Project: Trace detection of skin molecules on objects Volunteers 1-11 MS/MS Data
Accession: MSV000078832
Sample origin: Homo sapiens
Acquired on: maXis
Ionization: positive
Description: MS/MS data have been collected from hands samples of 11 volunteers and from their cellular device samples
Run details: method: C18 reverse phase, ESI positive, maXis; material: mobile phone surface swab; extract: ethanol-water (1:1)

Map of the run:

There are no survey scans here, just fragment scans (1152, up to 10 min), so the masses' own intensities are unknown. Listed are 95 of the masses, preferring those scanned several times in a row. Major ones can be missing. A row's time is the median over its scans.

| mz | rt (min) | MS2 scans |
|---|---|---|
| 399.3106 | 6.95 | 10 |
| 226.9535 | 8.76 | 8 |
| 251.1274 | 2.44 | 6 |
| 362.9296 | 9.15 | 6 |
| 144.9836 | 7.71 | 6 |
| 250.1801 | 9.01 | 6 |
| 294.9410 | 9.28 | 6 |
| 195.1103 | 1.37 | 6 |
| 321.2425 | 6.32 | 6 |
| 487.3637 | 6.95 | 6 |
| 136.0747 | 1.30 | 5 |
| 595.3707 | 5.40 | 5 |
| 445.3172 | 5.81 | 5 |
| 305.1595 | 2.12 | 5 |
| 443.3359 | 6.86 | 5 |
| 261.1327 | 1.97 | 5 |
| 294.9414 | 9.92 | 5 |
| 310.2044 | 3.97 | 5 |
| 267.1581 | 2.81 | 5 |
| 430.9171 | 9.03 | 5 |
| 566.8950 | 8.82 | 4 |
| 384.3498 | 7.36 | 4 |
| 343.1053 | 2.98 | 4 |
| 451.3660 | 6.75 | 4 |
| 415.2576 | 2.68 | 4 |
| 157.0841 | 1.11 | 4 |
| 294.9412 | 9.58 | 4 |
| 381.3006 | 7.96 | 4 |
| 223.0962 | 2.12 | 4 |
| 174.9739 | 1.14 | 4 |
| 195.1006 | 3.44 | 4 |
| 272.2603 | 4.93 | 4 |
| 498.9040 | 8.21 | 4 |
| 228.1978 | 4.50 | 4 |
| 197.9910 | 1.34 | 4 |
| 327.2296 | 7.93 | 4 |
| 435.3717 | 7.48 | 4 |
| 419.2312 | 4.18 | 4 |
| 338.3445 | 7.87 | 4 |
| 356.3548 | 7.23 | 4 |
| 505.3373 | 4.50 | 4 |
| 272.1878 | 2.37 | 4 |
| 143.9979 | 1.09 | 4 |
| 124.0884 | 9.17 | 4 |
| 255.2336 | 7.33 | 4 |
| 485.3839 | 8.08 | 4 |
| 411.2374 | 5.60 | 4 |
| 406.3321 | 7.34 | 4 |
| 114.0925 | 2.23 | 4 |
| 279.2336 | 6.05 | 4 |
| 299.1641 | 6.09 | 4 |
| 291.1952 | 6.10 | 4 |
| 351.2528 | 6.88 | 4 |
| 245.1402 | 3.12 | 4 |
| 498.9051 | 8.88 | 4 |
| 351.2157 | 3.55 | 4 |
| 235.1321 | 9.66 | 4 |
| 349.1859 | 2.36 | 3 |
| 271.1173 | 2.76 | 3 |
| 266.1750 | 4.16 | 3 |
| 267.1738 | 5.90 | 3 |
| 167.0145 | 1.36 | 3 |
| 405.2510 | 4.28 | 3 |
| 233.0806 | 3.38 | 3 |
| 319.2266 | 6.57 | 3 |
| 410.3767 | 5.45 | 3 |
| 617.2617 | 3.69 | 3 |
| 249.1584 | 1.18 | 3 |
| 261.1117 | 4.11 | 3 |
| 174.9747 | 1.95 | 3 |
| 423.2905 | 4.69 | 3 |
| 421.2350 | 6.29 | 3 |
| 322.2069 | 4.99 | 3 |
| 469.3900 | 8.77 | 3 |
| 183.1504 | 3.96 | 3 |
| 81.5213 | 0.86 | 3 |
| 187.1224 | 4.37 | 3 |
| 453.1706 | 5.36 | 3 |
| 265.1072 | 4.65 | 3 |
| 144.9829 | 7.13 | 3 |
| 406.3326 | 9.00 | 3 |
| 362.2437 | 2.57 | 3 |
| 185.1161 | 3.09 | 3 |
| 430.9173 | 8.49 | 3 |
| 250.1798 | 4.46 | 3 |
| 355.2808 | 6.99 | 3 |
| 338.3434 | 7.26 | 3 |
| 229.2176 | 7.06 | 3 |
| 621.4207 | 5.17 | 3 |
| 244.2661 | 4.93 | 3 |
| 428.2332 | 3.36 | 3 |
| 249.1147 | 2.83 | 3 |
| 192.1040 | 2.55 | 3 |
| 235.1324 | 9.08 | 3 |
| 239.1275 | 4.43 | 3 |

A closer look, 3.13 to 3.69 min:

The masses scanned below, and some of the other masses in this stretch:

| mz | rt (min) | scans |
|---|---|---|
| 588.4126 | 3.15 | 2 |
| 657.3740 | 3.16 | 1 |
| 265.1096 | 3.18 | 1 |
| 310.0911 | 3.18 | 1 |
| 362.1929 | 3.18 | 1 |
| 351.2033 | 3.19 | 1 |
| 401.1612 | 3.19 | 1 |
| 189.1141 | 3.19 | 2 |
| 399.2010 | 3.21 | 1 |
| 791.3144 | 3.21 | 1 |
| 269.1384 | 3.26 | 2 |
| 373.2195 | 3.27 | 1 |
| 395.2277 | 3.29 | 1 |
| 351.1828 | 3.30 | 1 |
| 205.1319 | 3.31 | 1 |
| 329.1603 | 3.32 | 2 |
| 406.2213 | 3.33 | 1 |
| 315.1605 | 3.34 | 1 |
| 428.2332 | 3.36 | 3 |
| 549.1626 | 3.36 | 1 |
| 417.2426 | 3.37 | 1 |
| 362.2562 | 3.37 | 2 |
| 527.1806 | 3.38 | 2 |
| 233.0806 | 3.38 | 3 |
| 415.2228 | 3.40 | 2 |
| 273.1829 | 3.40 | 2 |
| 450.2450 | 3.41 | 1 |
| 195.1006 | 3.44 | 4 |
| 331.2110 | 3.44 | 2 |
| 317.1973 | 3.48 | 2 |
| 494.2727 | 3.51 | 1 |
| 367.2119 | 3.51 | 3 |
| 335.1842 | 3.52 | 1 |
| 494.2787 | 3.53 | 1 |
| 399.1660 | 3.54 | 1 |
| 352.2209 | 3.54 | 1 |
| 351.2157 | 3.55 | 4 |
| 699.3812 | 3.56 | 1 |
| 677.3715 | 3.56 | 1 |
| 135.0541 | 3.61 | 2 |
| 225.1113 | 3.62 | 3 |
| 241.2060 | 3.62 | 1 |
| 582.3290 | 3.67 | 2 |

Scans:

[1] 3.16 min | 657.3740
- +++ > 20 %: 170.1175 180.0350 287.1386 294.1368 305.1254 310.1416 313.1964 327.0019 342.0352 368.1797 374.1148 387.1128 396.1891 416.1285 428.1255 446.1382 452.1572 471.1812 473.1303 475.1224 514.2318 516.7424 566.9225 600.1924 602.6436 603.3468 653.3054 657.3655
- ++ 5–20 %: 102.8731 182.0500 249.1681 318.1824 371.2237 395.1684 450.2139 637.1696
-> Ion formula probably C28H58NaO15+. Another ion of the same compound would help confirm this. Some main peaks are unassigned, so the spectrum may be mixed.

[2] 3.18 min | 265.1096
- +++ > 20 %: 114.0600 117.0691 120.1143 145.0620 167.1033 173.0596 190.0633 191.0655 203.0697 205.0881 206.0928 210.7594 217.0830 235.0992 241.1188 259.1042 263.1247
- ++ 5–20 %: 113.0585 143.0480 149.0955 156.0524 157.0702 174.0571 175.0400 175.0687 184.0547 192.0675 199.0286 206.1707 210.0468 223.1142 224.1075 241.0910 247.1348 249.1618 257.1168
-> Ion formula probably C14H17O5+. Some main peaks are unassigned, so the spectrum may be mixed.

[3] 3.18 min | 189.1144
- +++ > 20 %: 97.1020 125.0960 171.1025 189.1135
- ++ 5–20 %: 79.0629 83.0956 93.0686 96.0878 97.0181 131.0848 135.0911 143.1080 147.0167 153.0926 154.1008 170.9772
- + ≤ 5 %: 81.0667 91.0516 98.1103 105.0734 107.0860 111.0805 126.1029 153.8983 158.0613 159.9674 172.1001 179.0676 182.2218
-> Tentatively Azelaic acid, O=C(O)CCCCCCCC(=O)O (C9H16O4, [M+H]+). Class: Fatty Acyls. A better scan would help confirm this.
Peak assignments: 189.1135 = C9H17O4+ precursor; 171.1025 = C9H15O3+ (H2O lost); 125.0960 = C8H13O+ (CH2O2 + H2O lost); 111.0805 = C7H11O+ (C2H6O3 lost); 107.0860 = C8H11+; 97.1020 = C7H13+ (C2H4O4 lost)
Structure candidates for C9H16O4 [M+H]+, most likely first: Azelaic acid, O=C(O)CCCCCCCC(=O)O, p=64%; none of these, p=36%

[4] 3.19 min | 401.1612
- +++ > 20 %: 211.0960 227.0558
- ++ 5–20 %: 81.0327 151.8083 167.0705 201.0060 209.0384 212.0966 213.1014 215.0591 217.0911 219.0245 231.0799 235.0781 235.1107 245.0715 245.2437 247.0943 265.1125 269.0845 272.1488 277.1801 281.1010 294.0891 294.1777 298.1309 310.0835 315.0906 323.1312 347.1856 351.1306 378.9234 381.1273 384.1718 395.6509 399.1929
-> Ion formula probably C20H26NaO7+.
Peak assignments: 277.1801 = C17H25O3+; 247.0943 = C12H16NaO4+; 235.0781 = C7H16NaO7+; 231.0799 = C17H11O+; 227.0558 = C10H11O6+; 211.0960 = C11H15O4+; 167.0705 = C9H11O3+; 81.0327 = C5H5O+

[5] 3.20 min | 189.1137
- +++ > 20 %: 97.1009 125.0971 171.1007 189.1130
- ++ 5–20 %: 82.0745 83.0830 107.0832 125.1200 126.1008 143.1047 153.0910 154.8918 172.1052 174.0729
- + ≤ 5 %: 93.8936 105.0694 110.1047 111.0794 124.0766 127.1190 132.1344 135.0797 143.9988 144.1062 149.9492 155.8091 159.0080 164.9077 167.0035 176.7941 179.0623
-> Tentatively Azelaic acid, O=C(O)CCCCCCCC(=O)O (C9H16O4, [M+H]+). Class: Fatty Acyls.
Peak assignments: 189.1130 = C9H17O4+ precursor; 171.1007 = C9H15O3+ (H2O lost); 153.0910 = C9H13O2+ (2 H2O lost); 135.0797 = C9H11O+ (3 H2O lost); 125.0971 = C8H13O+ (CH2O2 + H2O lost); 105.0694 = C8H9+; 97.1009 = C7H13+ (C2H4O4 lost)
Structure candidates for C9H16O4 [M+H]+, most likely first: Azelaic acid, O=C(O)CCCCCCCC(=O)O, p=67%; none of these, p=33%

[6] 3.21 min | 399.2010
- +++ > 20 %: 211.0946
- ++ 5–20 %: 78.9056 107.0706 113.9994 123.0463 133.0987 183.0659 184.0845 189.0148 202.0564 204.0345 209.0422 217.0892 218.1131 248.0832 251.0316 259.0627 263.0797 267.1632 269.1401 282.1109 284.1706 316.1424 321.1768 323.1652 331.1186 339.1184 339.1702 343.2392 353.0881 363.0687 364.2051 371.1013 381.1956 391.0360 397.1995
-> Comes out with scan 3, and the two masses fit one molecule, C9H16O4, as [M+H]+ there and [2M+Na]+ here. Tentatively Azelaic acid, O=C(O)CCCCCCCC(=O)O (C9H16O4, [2M+Na]+). Class: Fatty Acyls. Another ion of the same compound would help confirm this.
Peak assignments: 211.0946 = C9H16NaO4+; 209.0422 = C8H10NaO5+; 183.0659 = C9H11O4+; 107.0706 = C4H11O3+

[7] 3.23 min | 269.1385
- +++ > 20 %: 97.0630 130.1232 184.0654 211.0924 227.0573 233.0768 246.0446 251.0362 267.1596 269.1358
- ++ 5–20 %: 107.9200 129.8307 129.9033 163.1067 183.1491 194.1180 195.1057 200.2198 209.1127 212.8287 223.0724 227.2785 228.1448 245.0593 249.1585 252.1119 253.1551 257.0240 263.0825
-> Small ions: 130.1232 C7H16NO+. No confident formula. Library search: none.

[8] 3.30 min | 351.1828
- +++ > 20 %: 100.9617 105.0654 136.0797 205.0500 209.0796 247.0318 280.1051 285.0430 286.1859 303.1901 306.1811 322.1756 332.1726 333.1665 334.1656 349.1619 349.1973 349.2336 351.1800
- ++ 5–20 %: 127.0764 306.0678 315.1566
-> Ion formula probably C19H27O6+. The call may need more than this one scan.

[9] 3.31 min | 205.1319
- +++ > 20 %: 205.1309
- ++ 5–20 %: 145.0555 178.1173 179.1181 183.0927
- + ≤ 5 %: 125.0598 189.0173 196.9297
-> Ion formula probably C10H18N2NaO+. A better scan would help confirm this.

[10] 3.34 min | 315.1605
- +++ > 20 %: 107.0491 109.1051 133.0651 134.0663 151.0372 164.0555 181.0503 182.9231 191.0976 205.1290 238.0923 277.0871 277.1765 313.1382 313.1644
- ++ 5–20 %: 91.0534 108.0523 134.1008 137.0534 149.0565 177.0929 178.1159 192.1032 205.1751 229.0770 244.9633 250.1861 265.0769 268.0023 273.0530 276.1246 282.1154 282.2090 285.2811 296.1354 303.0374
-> Ion formula probably C19H23O4+. A better scan would help confirm this. Some main peaks are unassigned, so the spectrum may be mixed.

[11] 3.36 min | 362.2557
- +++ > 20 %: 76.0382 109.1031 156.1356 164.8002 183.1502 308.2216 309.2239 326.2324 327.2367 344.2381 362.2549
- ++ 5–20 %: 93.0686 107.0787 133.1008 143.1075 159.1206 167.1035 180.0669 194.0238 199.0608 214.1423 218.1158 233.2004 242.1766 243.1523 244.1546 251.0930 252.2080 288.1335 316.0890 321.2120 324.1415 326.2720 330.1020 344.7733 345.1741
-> Losses from the precursor: 2 H2O to 326.2324, 3 H2O to 308.2216. Small ions: 143.1075 C8H15O2+, 133.1008 C10H13+, 76.0382 C2H6NO2+. No confident formula. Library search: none.

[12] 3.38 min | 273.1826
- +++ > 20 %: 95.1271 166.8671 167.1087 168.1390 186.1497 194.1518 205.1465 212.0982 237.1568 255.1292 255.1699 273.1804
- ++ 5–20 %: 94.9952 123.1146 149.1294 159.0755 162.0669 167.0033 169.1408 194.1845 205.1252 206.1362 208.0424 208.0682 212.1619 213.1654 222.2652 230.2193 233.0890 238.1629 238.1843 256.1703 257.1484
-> Losses from the precursor: H2O to 255.1699. Small ions: 168.1390 C10H18NO+. No confident formula. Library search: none.

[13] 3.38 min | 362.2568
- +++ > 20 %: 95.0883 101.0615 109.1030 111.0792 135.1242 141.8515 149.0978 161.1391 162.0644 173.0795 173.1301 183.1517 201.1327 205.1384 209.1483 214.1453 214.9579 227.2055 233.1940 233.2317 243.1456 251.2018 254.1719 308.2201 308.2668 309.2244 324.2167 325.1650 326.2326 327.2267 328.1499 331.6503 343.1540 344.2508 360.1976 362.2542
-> Ion formula probably C18H36NO6+. The call may need more than this one scan. Some main peaks are unassigned, so the spectrum may be mixed.

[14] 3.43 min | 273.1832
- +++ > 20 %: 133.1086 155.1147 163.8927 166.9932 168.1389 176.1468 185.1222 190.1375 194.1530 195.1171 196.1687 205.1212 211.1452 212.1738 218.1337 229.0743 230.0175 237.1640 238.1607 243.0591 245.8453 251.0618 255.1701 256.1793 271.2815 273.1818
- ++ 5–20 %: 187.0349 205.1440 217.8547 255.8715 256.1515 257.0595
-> Losses from the precursor: H2O to 255.1701. Small ions: 168.1389 C10H18NO+. No confident formula. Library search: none.

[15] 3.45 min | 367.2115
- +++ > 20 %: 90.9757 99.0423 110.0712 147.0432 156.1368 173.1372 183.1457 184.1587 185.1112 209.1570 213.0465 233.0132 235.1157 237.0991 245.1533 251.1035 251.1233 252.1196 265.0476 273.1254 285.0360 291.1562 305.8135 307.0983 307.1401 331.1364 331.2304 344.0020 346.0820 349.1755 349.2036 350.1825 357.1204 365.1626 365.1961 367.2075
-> Ion formula probably C18H32NaO6+. The call may need more than this one scan. Some main peaks are unassigned, so the spectrum may be mixed.

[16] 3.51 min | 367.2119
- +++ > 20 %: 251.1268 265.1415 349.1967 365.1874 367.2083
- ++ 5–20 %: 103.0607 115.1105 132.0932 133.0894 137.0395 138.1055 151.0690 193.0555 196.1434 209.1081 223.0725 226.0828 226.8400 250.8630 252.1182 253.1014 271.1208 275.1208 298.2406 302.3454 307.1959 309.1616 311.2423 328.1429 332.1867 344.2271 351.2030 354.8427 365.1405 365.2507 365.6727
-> Ion formula probably C18H32NaO6+. The call may need more than this one scan. Some main peaks are unassigned, so the spectrum may be mixed.

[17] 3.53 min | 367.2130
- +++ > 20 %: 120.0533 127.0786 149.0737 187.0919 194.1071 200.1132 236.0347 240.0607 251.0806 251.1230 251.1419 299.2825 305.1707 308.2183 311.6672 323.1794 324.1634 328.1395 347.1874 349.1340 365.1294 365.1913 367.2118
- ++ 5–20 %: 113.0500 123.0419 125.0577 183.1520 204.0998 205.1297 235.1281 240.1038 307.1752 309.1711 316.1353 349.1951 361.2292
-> Ion formula probably C18H32NaO6+. The call may need more than this one scan. Some main peaks are unassigned, so the spectrum may be mixed.

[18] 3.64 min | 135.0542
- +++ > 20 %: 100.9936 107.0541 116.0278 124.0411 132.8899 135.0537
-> Ion formula probably C5H8N2NaO+. Another ion of the same compound would help confirm this. Some main peaks are unassigned, so the spectrum may be mixed.

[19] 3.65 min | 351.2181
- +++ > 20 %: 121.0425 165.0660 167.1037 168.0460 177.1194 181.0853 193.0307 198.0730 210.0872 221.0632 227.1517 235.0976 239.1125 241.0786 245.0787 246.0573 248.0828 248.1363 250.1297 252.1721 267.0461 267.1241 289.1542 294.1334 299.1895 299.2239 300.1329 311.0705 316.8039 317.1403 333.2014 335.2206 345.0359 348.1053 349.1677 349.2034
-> Ion formula probably C18H32NaO5+. The call may need more than this one scan. Some main peaks are unassigned, so the spectrum may be mixed.

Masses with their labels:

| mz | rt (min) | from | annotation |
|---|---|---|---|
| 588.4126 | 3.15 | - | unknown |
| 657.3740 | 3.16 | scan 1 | tentatively C28H58NaO15+ (the spectrum may be mixed) |
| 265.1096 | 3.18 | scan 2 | tentatively C14H17O5+ (the spectrum may be mixed) |
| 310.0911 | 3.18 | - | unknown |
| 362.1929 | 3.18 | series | probably an ethoxylated polymer, in a series 44.026 Da apart in neutral mass |
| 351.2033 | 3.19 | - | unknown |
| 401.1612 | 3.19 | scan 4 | tentatively C20H26NaO7+ |
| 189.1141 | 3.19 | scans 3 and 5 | tentatively Azelaic acid, C9H16O4 [M+H]+ |
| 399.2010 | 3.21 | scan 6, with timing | probably [2M+Na]+ of the molecule that gives 189.1141 (tentatively Azelaic acid) |
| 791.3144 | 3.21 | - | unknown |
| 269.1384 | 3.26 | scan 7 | unknown |
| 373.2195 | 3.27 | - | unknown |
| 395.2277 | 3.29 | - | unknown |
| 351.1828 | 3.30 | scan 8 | tentatively C19H27O6+ |
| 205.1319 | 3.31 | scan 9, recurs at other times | tentatively C10H18N2NaO+ (perhaps background, or a peak's tail) |
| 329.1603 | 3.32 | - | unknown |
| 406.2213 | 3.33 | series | probably an ethoxylated polymer, in a series 44.026 Da apart in neutral mass |
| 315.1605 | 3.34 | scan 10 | tentatively C19H23O4+ (the spectrum may be mixed) |
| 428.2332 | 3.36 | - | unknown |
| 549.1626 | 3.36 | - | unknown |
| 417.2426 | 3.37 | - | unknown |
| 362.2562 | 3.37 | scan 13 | tentatively C18H36NO6+ (the spectrum may be mixed) |
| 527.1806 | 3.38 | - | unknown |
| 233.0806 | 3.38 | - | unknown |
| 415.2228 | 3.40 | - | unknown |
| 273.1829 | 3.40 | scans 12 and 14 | unknown |
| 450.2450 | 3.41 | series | probably an ethoxylated polymer, in a series 44.026 Da apart in neutral mass |
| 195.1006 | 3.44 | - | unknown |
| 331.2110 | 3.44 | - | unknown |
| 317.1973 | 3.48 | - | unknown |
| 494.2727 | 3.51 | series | probably an ethoxylated polymer, in a series 44.026 Da apart in neutral mass |
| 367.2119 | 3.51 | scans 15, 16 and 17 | tentatively C18H32NaO6+ (the spectrum may be mixed) |
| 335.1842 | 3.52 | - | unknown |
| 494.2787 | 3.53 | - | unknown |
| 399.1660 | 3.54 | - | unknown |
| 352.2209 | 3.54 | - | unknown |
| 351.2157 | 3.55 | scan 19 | tentatively C18H32NaO5+ (the spectrum may be mixed) |
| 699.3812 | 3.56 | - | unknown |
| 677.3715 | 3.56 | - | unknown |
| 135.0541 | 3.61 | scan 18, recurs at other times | tentatively C5H8N2NaO+ (the spectrum may be mixed) (perhaps background, or a peak's tail) |
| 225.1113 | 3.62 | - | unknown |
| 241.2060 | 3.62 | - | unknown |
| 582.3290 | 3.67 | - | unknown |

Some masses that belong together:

- At 3.19 min, 2 masses probably come from one molecule, tentatively Azelaic acid (C9H16O4): 189.1141 [M+H]+ and 399.2010 [2M+Na]+.